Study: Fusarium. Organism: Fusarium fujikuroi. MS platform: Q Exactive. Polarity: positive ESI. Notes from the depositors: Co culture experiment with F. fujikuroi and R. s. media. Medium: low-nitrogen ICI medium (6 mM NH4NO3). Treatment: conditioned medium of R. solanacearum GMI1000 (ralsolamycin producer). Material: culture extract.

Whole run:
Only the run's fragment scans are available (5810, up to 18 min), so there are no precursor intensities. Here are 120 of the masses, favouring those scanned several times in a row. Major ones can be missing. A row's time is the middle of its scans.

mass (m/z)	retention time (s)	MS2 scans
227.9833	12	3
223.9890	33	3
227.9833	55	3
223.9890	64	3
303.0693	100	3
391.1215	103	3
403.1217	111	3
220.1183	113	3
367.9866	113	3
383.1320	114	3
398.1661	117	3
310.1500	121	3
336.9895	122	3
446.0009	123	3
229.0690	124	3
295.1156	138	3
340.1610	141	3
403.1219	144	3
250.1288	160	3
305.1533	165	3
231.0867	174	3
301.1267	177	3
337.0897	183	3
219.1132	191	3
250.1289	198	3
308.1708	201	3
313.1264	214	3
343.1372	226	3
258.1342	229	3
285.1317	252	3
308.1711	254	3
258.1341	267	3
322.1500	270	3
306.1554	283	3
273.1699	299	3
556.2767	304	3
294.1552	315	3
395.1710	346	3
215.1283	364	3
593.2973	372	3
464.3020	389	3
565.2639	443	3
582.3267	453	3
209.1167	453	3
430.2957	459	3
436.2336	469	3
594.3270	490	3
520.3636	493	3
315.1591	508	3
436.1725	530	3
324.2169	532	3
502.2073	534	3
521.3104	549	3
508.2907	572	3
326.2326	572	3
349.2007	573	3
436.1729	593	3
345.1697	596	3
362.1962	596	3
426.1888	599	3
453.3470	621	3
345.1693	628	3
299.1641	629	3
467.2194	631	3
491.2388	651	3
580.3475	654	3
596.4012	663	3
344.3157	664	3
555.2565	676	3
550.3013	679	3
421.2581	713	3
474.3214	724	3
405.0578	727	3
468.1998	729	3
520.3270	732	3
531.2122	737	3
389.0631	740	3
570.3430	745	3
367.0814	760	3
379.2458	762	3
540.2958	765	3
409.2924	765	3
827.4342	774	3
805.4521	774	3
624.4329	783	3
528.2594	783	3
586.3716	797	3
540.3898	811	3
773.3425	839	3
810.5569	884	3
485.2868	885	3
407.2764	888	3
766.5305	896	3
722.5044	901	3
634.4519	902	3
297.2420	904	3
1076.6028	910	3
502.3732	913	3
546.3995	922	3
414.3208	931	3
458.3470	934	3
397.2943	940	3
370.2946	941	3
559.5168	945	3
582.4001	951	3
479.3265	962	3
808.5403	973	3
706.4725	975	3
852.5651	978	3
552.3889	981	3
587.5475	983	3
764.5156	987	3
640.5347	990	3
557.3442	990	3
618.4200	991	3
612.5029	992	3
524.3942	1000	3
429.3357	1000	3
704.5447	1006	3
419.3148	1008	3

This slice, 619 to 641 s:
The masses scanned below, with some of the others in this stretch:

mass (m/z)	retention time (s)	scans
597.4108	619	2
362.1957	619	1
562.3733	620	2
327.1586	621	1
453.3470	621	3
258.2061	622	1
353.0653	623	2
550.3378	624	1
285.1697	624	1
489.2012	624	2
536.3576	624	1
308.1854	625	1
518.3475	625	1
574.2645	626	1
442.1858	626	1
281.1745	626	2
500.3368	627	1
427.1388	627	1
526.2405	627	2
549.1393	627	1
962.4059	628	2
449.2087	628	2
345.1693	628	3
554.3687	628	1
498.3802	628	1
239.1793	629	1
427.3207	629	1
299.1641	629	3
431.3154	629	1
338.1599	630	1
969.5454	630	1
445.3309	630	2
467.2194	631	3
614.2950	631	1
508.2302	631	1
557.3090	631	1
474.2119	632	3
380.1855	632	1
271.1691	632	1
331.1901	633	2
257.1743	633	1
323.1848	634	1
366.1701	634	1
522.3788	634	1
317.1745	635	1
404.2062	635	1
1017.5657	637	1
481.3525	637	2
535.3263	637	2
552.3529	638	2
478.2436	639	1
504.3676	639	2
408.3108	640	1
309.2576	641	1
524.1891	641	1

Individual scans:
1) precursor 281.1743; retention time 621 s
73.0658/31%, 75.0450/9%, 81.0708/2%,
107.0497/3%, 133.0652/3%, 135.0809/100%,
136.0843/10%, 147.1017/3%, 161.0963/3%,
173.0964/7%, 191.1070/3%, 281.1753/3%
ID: The ion is C16H25O4+.
Peak assignments: 73.0658 = C4H9O+; 75.0450 = C3H7O2+; 281.1753 = precursor

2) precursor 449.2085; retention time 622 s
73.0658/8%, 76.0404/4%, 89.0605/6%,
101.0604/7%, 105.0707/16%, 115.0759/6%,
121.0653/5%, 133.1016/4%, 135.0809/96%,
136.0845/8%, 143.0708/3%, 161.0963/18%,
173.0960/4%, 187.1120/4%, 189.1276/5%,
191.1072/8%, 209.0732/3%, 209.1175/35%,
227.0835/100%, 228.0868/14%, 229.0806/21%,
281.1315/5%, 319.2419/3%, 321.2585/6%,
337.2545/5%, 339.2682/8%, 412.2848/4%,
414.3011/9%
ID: C25H34ClO5+; most likely C25H33ClO5 as [M+H]+. No structure assigned. Likely class: Benzene and substituted derivatives.
Peak assignments: 73.0658 = C4H9O+; 101.0604 = C5H9O2+; 105.0707 = C8H9+; 115.0759 = C6H11O2+; 161.0963 = C11H13O+; 173.0960 = C12H13O+; 189.1276 = C13H17O+; 191.1072 = C12H15O2+; 209.1175 = C12H17O3+; 227.0835 = C12H16ClO2+; 281.1315 = C16H22ClO2+ (C9H12O3 lost); 337.2545 = C24H33O+ (CHClO4 lost)

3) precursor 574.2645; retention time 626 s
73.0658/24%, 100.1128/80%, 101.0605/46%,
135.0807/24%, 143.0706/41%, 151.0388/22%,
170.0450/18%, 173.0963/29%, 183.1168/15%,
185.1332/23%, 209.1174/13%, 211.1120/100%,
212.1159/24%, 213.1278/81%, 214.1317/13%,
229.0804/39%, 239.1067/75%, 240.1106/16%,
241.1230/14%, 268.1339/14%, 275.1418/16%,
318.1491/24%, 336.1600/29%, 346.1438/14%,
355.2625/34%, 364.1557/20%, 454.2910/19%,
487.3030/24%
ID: C30H40NO10+; most likely C30H39NO10 as [M+H]+. No structure assigned.
Peak assignments: 73.0658 = C4H9O+; 100.1128 = C6H14N+; 101.0605 = C5H9O2+; 143.0706 = C7H11O3+; 151.0388 = C8H7O3+; 170.0450 = C7H8NO4+; 173.0963 = C12H13O+; 183.1168 = C14H15+; 185.1332 = C14H17+; 209.1174 = C12H17O3+; 211.1120 = C15H15O+; 213.1278 = C15H17O+; 239.1067 = C16H15O2+; 241.1230 = C16H17O2+; 268.1339 = C17H18NO2+; 318.1491 = C21H20NO2+; 336.1600 = C21H22NO3+; 346.1438 = C19H22O6+•; 355.2625 = C24H35O2+; 364.1557 = C22H22NO4+

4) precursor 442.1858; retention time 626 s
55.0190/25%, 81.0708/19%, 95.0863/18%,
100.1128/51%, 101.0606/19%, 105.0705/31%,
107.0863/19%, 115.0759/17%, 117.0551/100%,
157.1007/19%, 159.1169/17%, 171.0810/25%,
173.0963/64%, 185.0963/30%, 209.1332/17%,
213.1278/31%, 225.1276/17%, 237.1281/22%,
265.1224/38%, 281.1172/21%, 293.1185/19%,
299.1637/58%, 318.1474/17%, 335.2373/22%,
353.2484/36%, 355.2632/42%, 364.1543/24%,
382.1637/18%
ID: C24H28NO7+; most likely C24H27NO7 as [M+H]+. No structure assigned.
Structure candidates for C24H27NO7 [M+H]+, most likely first: Platensimycin, CC12CC34C=CC(=O)C(C)(CCC(=O)Nc5c(O)ccc(C(=O)O)c5O)C3C(CC1C4)O2, p=0.23; Platencin A1, C=C1CC23C=CC(=O)C(C)(CCC(=O)Nc4c(O)ccc(C(=O)O)c4O)C2CC1CC3O, p=0.06; other, p=0.71
Peak assignments: 55.0190 = C3H3O+; 81.0708 = C6H9+; 95.0863 = C7H11+; 100.1128 = C6H14N+; 101.0606 = C5H9O2+; 105.0705 = C8H9+; 107.0863 = C8H11+; 115.0759 = C6H11O2+; 117.0551 = C5H9O3+; 157.1007 = C12H13+; 159.1169 = C12H15+; 171.0810 = C12H11O+; 173.0963 = C12H13O+; 185.0963 = C13H13O+; 209.1332 = C16H17+; 213.1278 = C15H17O+; 225.1276 = C16H17O+; 237.1281 = C17H17O+; 265.1224 = C18H17O2+ (C6H11NO5 lost); 281.1172 = C18H17O3+ (C6H11NO4 lost); 293.1185 = C19H17O3+ (C5H11NO4 lost); 299.1637 = C19H23O3+ (C5H5NO4 lost); 318.1474 = C18H22O5+•; 364.1543 = C22H22NO4+ (C2H6O3 lost)

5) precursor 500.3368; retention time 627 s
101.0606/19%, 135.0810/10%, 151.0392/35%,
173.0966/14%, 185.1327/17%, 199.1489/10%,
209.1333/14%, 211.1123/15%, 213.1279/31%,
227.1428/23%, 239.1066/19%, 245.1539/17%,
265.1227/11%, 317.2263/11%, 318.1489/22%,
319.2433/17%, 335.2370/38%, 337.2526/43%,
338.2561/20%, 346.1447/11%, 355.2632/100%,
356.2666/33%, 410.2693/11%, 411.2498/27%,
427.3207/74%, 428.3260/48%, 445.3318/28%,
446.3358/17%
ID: Tentative composition C30H46NO5+.
Peak assignments: 101.0606 = C5H9O2+; 151.0392 = C8H7O3+; 173.0966 = C12H13O+; 185.1327 = C14H17+; 199.1489 = C15H19+; 209.1333 = C16H17+; 211.1123 = C15H15O+; 213.1279 = C15H17O+; 227.1428 = C16H19O+; 239.1066 = C16H15O2+; 245.1539 = C16H21O2+; 265.1227 = C18H17O2+; 318.1489 = C18H22O5+•; 319.2433 = C24H31+ (C6H15NO5 lost); 335.2370 = C24H31O+ (C6H15NO4 lost); 337.2526 = C24H33O+ (C6H13NO4 lost); 355.2632 = C24H35O2+ (C6H11NO3 lost); 410.2693 = C26H36NO3+ (C4H10O2 lost); 427.3207 = C28H43O3+ (C2H3NO2 lost); 445.3318 = C28H45O4+ (C2HNO lost)

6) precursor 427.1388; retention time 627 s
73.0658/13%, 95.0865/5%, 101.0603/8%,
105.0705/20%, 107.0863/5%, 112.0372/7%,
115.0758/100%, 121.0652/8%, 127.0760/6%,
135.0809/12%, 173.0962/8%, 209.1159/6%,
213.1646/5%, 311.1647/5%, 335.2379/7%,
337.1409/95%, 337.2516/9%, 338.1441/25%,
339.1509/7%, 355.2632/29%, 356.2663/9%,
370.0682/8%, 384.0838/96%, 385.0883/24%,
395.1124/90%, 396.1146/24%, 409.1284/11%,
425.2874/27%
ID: Precursor loses H2O to 409.1284. Fragments with one fitting formula: 127.0760 C7H11O2+, 115.0758 C6H11O2+, 105.0705 C8H9+, 101.0603 C5H9O2+, 95.0865 C7H11+, 73.0658 C4H9O+. No confident formula. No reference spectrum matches.

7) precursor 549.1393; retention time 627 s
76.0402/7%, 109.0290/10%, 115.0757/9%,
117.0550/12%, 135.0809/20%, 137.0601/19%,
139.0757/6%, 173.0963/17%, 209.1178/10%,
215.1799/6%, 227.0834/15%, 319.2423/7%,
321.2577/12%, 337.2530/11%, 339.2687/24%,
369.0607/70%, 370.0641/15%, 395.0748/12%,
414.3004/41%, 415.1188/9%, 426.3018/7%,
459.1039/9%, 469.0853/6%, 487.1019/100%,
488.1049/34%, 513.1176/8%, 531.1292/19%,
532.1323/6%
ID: C29H25O11+; most likely C29H24O11 as [M+H]+. No structure assigned.
Peak assignments: 109.0290 = C6H5O2+; 115.0757 = C6H11O2+; 117.0550 = C5H9O3+; 137.0601 = C8H9O2+; 139.0757 = C8H11O2+; 173.0963 = C12H13O+; 369.0607 = C19H13O8+ (C10H12O3 lost); 415.1188 = C25H19O6+ (C4H6O5 lost); 487.1019 = C27H19O9+ (C2H6O2 lost); 513.1176 = C29H21O9+ (2 H2O lost); 531.1292 = C29H23O10+ (H2O lost)

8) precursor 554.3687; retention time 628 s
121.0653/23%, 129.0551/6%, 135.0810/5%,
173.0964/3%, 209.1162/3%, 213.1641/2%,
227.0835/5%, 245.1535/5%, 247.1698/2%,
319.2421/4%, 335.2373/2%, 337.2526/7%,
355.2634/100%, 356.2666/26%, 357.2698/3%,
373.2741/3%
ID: Tentative composition C30H52NO8+. Another ion of the same compound would help confirm this. Some main peaks are unassigned, so the spectrum may be mixed.

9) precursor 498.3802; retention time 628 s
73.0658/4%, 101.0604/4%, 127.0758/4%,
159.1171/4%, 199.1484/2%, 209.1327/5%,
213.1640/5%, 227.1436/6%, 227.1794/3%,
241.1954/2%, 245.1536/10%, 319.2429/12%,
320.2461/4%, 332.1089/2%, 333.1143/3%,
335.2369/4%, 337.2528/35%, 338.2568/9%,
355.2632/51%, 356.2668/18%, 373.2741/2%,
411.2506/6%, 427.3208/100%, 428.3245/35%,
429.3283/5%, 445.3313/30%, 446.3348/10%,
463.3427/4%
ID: Likely CCC(O)COC(=O)CCC(C)C1CCC2C3C(O)CC4CC(O)CCC4(C)C3CC(O)C12C or a close isomer (C28H48O6, [M+NH4]+).

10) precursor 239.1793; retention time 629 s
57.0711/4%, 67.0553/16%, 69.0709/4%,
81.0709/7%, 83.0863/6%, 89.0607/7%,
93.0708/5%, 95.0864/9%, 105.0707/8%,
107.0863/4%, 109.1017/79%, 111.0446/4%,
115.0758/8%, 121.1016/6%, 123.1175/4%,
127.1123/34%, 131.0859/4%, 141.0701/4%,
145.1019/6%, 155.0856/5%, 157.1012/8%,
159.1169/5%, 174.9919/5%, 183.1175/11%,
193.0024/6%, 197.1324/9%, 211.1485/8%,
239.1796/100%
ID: Tentative composition C18H23+.
Peak assignments: 67.0553 = C5H7+ (C13H16 lost); 69.0709 = C5H9+ (C13H14 lost); 81.0709 = C6H9+ (C12H14 lost); 83.0863 = C6H11+ (C12H12 lost); 93.0708 = C7H9+ (C11H14 lost); 95.0864 = C7H11+ (C11H12 lost); 105.0707 = C8H9+ (C10H14 lost); 107.0863 = C8H11+ (C10H12 lost); 109.1017 = C8H13+ (C10H10 lost); 121.1016 = C9H13+ (C9H10 lost); 123.1175 = C9H15+ (C9H8 lost); 131.0859 = C10H11+ (C8H12 lost); 141.0701 = C11H9+ (C7H14 lost); 145.1019 = C11H13+ (C7H10 lost); 155.0856 = C12H11+ (C6H12 lost); 157.1012 = C12H13+ (C6H10 lost); 159.1169 = C12H15+ (C6H8 lost); 183.1175 = C14H15+ (C4H8 lost); 197.1324 = C15H17+ (C3H6 lost); 211.1485 = C16H19+ (C2H4 lost); 239.1796 = precursor

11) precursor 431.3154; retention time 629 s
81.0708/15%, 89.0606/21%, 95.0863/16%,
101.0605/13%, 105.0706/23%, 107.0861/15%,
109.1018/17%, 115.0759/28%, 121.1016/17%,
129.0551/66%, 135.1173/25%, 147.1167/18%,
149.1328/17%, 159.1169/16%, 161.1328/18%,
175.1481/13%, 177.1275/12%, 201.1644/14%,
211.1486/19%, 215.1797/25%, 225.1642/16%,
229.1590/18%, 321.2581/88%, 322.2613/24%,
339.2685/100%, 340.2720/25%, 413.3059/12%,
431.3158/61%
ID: The ion is C27H43O4+. Likely class: Steroids and steroid derivatives.
Peak assignments: 81.0708 = C6H9+; 95.0863 = C7H11+; 101.0605 = C5H9O2+; 105.0706 = C8H9+; 107.0861 = C8H11+; 109.1018 = C8H13+; 115.0759 = C6H11O2+; 121.1016 = C9H13+; 129.0551 = C6H9O3+; 135.1173 = C10H15+; 147.1167 = C11H15+; 149.1328 = C11H17+; 159.1169 = C12H15+; 161.1328 = C12H17+; 175.1481 = C13H19+; 177.1275 = C12H17O+; 201.1644 = C15H21+; 211.1486 = C16H19+; 215.1797 = C16H23+; 225.1642 = C17H21+; 229.1590 = C16H21O+; 321.2581 = C24H33+; 339.2685 = C24H35O+ (C3H8O3 lost); 413.3059 = C27H41O3+ (H2O lost); 431.3158 = precursor

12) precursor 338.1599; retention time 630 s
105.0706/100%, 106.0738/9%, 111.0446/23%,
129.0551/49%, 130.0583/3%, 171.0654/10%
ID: C17H24NO6+; most likely C17H20O6 as [M+NH4]+. No structure assigned.
Peak assignments: 105.0706 = C8H9+; 111.0446 = C6H7O2+; 129.0551 = C6H9O3+; 171.0654 = C8H11O4+ (C9H13NO2 lost)

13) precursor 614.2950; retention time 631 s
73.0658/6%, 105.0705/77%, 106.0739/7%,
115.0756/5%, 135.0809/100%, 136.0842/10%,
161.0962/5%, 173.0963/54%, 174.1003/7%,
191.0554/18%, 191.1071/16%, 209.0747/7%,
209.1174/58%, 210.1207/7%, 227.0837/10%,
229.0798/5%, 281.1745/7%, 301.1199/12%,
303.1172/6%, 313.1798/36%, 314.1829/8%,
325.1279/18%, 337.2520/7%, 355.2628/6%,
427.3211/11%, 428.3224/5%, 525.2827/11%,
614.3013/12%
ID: Fragments with one fitting formula: 105.0705 C8H9+, 73.0658 C4H9O+. No confident formula. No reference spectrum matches.

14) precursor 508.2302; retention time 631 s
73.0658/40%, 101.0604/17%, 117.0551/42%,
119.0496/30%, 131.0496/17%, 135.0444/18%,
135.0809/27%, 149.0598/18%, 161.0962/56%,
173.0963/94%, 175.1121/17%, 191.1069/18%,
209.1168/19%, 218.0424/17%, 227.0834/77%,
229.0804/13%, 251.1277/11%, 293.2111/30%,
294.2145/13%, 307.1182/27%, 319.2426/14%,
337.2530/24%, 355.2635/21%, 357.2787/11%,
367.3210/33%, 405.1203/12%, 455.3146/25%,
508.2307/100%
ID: Formula candidates: C22H39NO10P+ 0.72; C27H35NNaO7+ 0.23. Under C22H39NO10P+: assigned ions: 293.2111 C18H29O3+, 251.1277 C14H19O4+, 227.0834 C11H16O3P+, 218.0424 C4H13NO7P+, 209.1168 C12H17O3+, 191.1069 C12H15O2+, 175.1121 C12H15O+, 173.0963 C12H13O+, 161.0962 C11H13O+, 149.0598 C9H9O2+, 135.0444 C8H7O2+, 131.0496 C9H7O+, 119.0496 C8H7O+, 117.0551 C5H9O3+, 101.0604 C5H9O2+, 73.0658 C4H9O+. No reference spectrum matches.

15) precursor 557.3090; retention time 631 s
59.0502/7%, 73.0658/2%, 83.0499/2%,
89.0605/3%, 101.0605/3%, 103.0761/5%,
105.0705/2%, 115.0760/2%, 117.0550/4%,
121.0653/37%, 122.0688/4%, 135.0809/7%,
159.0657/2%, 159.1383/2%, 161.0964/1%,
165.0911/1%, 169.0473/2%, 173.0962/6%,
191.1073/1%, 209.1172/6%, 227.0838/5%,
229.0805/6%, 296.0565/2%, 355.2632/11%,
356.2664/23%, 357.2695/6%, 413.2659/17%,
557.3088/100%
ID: C30H46NaO8+; most likely C30H46O8 as [M+Na]+. No structure assigned. Another ion of the same compound would help confirm this.
Peak assignments: 59.0502 = C3H7O+; 73.0658 = C4H9O+; 83.0499 = C5H7O+; 101.0605 = C5H9O2+; 103.0761 = C5H11O2+; 105.0705 = C8H9+; 115.0760 = C6H11O2+; 117.0550 = C5H9O3+; 159.0657 = C7H11O4+; 159.1383 = C9H19O2+; 169.0473 = C6H10NaO4+; 173.0962 = C12H13O+; 209.1172 = C12H17O3+; 413.2659 = C24H38NaO4+ (C6H8O4 lost); 557.3088 = precursor

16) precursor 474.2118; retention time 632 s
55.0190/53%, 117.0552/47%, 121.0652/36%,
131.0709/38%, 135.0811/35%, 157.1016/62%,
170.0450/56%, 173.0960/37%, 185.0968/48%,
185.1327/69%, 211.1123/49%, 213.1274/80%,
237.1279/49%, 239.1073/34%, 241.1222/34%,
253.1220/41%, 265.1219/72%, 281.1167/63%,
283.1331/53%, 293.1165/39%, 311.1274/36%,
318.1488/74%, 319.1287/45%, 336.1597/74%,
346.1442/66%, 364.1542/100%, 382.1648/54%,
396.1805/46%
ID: C25H32NO8+; most likely C25H31NO8 as [M+H]+. No structure assigned.
Structure candidates for C25H31NO8 [M+H]+, most likely first: CC=C(C=C(C)C=C(C)C=CC=C(C)C(=O)C12OC1C(O)(CCOC(C)=O)NC2=O)C(=O)OC (in silico), p=0.10; other, p=0.90
Peak assignments: 55.0190 = C3H3O+; 117.0552 = C5H9O3+; 131.0709 = C6H11O3+; 157.1016 = C12H13+; 170.0450 = C7H8NO4+; 173.0960 = C12H13O+; 185.0968 = C13H13O+; 185.1327 = C14H17+; 211.1123 = C15H15O+; 213.1274 = C15H17O+; 237.1279 = C17H17O+; 239.1073 = C16H15O2+; 241.1222 = C16H17O2+; 253.1220 = C17H17O2+; 265.1219 = C18H17O2+; 281.1167 = C18H17O3+ (C7H15NO5 lost); 283.1331 = C18H19O3+ (C7H13NO5 lost); 311.1274 = C19H19O4+ (C6H13NO4 lost); 318.1488 = C18H22O5+•; 319.1287 = C13H21NO8+•; 336.1597 = C21H22NO3+ (C4H10O5 lost); 346.1442 = C22H20NO3+; 364.1542 = C22H22NO4+; 382.1648 = C22H24NO5+ (C3H8O3 lost); 396.1805 = C23H26NO5+ (C2H6O3 lost)

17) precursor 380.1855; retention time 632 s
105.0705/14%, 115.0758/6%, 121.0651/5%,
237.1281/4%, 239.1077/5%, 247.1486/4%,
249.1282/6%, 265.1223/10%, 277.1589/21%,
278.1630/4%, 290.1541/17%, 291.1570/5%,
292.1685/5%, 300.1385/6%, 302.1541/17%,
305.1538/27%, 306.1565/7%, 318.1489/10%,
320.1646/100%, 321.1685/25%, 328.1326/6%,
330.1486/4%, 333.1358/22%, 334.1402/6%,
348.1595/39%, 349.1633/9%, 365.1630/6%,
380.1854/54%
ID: Tentative composition C23H26NO4+.
Peak assignments: 105.0705 = C8H9+; 115.0758 = C6H11O2+; 237.1281 = C17H17O+ (C6H9NO3 lost); 239.1077 = C16H15O2+ (C7H11NO2 lost); 247.1486 = C19H19+ (C4H7NO4 lost); 249.1282 = C18H17O+ (C5H9NO3 lost); 265.1223 = C18H17O2+ (C5H9NO2 lost); 277.1589 = C20H21O+ (C3H5NO3 lost); 290.1541 = C20H20NO+ (C3H6O3 lost); 300.1385 = C21H18NO+; 302.1541 = C21H20NO+ (C2H6O3 lost); 305.1538 = C21H21O2+ (C2H5NO2 lost); 318.1489 = C21H20NO2+ (C2H6O2 lost); 320.1646 = C21H22NO2+ (C2H4O2 lost); 328.1326 = C22H18NO2+; 330.1486 = C22H20NO2+; 333.1358 = C21H19NO3+•; 348.1595 = C22H22NO3+ (CH4O lost); 380.1854 = precursor

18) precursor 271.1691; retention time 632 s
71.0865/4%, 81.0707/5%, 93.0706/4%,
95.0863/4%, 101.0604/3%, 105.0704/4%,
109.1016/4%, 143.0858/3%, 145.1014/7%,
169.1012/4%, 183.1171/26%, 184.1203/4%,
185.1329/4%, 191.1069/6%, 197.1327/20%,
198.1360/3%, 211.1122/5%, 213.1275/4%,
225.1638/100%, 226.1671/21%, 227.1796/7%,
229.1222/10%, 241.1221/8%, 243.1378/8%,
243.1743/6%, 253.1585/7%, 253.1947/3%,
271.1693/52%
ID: The ion is C18H23O2+.
Peak assignments: 81.0707 = C6H9+ (C12H14O2 lost); 93.0706 = C7H9+ (C11H14O2 lost); 95.0863 = C7H11+ (C11H12O2 lost); 105.0704 = C8H9+ (C10H14O2 lost); 145.1014 = C11H13+ (C7H10O2 lost); 183.1171 = C14H15+ (C4H8O2 lost); 191.1069 = C12H15O2+ (C6H8 lost); 197.1327 = C15H17+ (C3H6O2 lost); 211.1122 = C15H15O+ (C3H8O lost); 213.1275 = C15H17O+ (C3H6O lost); 225.1638 = C17H21+ (CH2O2 lost); 227.1796 = C17H23+ (CO2 lost); 229.1222 = C15H17O2+ (C3H6 lost); 241.1221 = C16H17O2+ (C2H6 lost); 243.1378 = C16H19O2+ (C2H4 lost); 243.1743 = C17H23O+ (CO lost); 253.1585 = C18H21O+ (H2O lost); 271.1693 = precursor

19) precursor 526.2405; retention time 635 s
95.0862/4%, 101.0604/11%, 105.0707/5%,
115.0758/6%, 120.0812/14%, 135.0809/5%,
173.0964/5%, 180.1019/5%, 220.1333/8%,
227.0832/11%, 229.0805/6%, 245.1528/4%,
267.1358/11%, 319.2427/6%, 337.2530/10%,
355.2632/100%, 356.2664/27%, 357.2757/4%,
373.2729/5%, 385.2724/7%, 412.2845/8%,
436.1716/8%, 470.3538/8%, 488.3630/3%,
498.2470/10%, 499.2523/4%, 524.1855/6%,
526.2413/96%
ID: Precursor loses CO to 498.2470. Fragments with one fitting formula: 120.0812 C8H10N+, 115.0758 C6H11O2+, 105.0707 C8H9+, 101.0604 C5H9O2+. No confident formula. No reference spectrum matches.

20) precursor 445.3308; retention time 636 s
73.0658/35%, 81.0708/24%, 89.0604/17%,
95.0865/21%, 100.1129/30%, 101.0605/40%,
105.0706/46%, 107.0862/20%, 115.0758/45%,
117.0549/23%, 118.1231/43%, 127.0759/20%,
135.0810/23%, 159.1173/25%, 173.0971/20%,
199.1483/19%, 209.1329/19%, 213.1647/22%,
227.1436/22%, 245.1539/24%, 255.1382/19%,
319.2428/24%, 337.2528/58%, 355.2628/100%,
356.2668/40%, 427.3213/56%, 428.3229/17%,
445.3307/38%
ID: Elutes with scan 9, and together they fit one molecule, C28H48O6, as [M+NH4]+ there and [M+H-2H2O]+ here. That would make the ion C28H45O4+.
Structure candidates for C28H48O6 [M+H-2H2O]+, most likely first: CCC(O)COC(=O)CCC(C)C1CCC2C3C(O)CC4CC(O)CCC4(C)C3CC(O)C12C, p=0.07; CC(O)C(C)OC(=O)CCC(C)C1CCC2C3C(O)CC4CC(O)CCC4(C)C3CC(O)C12C, p=0.07; CCC(CO)OC(=O)CCC(C)C1CCC2C3C(O)CC4CC(O)CCC4(C)C3CC(O)C12C, p=0.05; other, p=0.81
Peak assignments: 73.0658 = C4H9O+; 81.0708 = C6H9+; 95.0865 = C7H11+; 101.0605 = C5H9O2+; 105.0706 = C8H9+; 107.0862 = C8H11+; 115.0758 = C6H11O2+; 117.0549 = C5H9O3+; 127.0759 = C7H11O2+; 159.1173 = C12H15+; 173.0971 = C12H13O+; 199.1483 = C15H19+; 209.1329 = C16H17+; 213.1647 = C16H21+; 227.1436 = C16H19O+; 245.1539 = C16H21O2+; 355.2628 = C24H35O2+ (C4H10O2 lost); 427.3213 = C28H43O3+ (H2O lost); 445.3307 = precursor

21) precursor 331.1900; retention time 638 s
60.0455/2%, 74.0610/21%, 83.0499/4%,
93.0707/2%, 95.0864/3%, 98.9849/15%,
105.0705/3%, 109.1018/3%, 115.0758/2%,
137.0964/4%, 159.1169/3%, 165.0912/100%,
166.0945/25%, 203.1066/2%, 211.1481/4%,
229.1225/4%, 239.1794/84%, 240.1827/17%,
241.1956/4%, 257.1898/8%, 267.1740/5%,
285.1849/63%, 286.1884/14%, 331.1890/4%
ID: C20H27O4+; most likely C20H26O4 as [M+H]+. No structure assigned.
Peak assignments: 83.0499 = C5H7O+; 137.0964 = C9H13O+ (C11H14O3 lost); 165.0912 = C10H13O2+ (C10H14O2 lost); 239.1794 = C18H23+ (C2H4O4 lost); 241.1956 = C18H25+ (C2H2O4 lost); 257.1898 = C18H25O+ (C2H2O3 lost); 267.1740 = C19H23O+ (CH2O2 + H2O lost); 285.1849 = C19H25O2+ (CH2O2 lost); 331.1890 = precursor

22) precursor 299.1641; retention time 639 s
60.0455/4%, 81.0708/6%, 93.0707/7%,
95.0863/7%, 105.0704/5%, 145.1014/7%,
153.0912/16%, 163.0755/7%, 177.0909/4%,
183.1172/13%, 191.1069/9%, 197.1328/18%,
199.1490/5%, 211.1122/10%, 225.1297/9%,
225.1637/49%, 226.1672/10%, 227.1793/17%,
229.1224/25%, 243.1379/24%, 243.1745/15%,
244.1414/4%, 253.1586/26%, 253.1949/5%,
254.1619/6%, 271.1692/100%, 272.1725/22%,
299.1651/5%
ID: The ion is C19H23O3+.
Peak assignments: 81.0708 = C6H9+; 93.0707 = C7H9+; 95.0863 = C7H11+; 105.0704 = C8H9+ (C11H14O3 lost); 145.1014 = C11H13+ (C8H10O3 lost); 153.0912 = C9H13O2+ (C10H10O lost); 163.0755 = C10H11O2+ (C9H12O lost); 177.0909 = C11H13O2+ (C8H10O lost); 183.1172 = C14H15+ (C5H8O3 lost); 191.1069 = C12H15O2+ (C7H8O lost); 197.1328 = C15H17+ (C4H6O3 lost); 199.1490 = C15H19+ (C4H4O3 lost); 211.1122 = C15H15O+ (C4H8O2 lost); 225.1637 = C17H21+ (C2H2O3 lost); 227.1793 = C17H23+ (C2O3 lost); 229.1224 = C15H17O2+ (C4H6O lost); 243.1379 = C16H19O2+ (C3H4O lost); 243.1745 = C17H23O+ (C2O2 lost); 253.1586 = C18H21O+ (CH2O2 lost); 271.1692 = C18H23O2+ (CO lost); 299.1651 = precursor

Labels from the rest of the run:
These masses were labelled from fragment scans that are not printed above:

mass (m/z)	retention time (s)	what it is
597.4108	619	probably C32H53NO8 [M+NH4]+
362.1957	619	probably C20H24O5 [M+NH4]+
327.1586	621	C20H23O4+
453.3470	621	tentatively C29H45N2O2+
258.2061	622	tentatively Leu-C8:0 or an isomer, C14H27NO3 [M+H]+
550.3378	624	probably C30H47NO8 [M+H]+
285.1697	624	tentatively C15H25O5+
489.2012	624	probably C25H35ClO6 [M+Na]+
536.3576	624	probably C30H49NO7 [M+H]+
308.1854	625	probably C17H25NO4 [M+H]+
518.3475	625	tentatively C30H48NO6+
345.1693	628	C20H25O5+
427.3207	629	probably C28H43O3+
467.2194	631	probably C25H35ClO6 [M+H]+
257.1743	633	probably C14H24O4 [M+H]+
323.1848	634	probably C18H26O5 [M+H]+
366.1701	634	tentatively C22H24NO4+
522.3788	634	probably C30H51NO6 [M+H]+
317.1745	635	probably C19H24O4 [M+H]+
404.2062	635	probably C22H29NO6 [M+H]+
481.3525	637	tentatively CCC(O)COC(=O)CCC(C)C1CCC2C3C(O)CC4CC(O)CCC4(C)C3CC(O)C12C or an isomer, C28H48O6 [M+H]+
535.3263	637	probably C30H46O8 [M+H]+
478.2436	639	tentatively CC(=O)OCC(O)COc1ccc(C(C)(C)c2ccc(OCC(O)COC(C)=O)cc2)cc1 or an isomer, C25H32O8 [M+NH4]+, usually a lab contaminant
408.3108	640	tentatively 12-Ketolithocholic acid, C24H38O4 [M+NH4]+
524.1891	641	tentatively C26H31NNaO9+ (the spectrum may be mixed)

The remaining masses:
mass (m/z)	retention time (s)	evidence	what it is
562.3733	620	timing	probably [M+H-H2O]+ of the molecule that gives 597.4108 (C32H53NO8)
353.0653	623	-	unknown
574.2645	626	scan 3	probably C30H39NO10 [M+H]+
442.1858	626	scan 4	probably C24H27NO7 [M+H]+
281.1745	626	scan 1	C16H25O4+
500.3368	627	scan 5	tentatively C30H46NO5+
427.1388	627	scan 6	unknown
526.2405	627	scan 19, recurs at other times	unknown (perhaps background, or a peak's tail)
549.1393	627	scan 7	probably C29H24O11 [M+H]+
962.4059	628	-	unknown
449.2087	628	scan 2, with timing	probably [M+H-H2O]+ of the molecule that gives 467.2194 (C25H35ClO6)
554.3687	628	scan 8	tentatively C30H52NO8+ (the spectrum may be mixed)
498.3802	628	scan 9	likely CCC(O)COC(=O)CCC(C)C1CCC2C3C(O)CC4CC(O)CCC4(C)C3CC(O)C12C or an isomer, C28H48O6 [M+NH4]+
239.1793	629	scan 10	tentatively C18H23+
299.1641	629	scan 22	C19H23O3+
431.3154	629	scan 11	C27H43O4+
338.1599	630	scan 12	probably C17H20O6 [M+NH4]+
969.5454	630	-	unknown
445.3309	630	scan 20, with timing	probably [M+H-2H2O]+ of the molecule that gives 498.3802 (C28H48O6)
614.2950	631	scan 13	unknown
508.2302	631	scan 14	unknown
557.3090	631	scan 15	probably C30H46O8 [M+Na]+
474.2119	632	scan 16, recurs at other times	probably C25H31NO8 [M+H]+ (perhaps background, or a peak's tail)
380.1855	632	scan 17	tentatively C23H26NO4+
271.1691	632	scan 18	C18H23O2+
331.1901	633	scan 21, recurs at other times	probably C20H26O4 [M+H]+ (perhaps background, or a peak's tail)
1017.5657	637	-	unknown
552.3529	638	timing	probably [M+NH4]+ of the molecule that gives 535.3263 (C30H46O8)
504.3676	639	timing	probably [M+H-H2O]+ of the molecule that gives 522.3788 (C30H51NO6)
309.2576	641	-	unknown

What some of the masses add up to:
- At 619 s, 2 masses probably come from one molecule, C32H53NO8: 597.4108 [M+NH4]+ and 562.3733 [M+H-H2O]+.
- At 628 s, 2 masses probably come from one molecule, likely CCC(O)COC(=O)CCC(C)C1CCC2C3C(O)CC4CC(O)CCC4(C)C3CC(O)C12C or an isomer (C28H48O6): 498.3802 [M+NH4]+ and 445.3309 [M+H-2H2O]+.
- At 631 s, 2 masses probably come from one molecule, C25H35ClO6: 467.2194 [M+H]+ and 449.2087 [M+H-H2O]+.
- At 634 s, 2 masses probably come from one molecule, C30H51NO6: 522.3788 [M+H]+ and 504.3676 [M+H-H2O]+.
- At 637 s, 2 masses probably come from one molecule, C30H46O8: 535.3263 [M+H]+ and 552.3529 [M+NH4]+.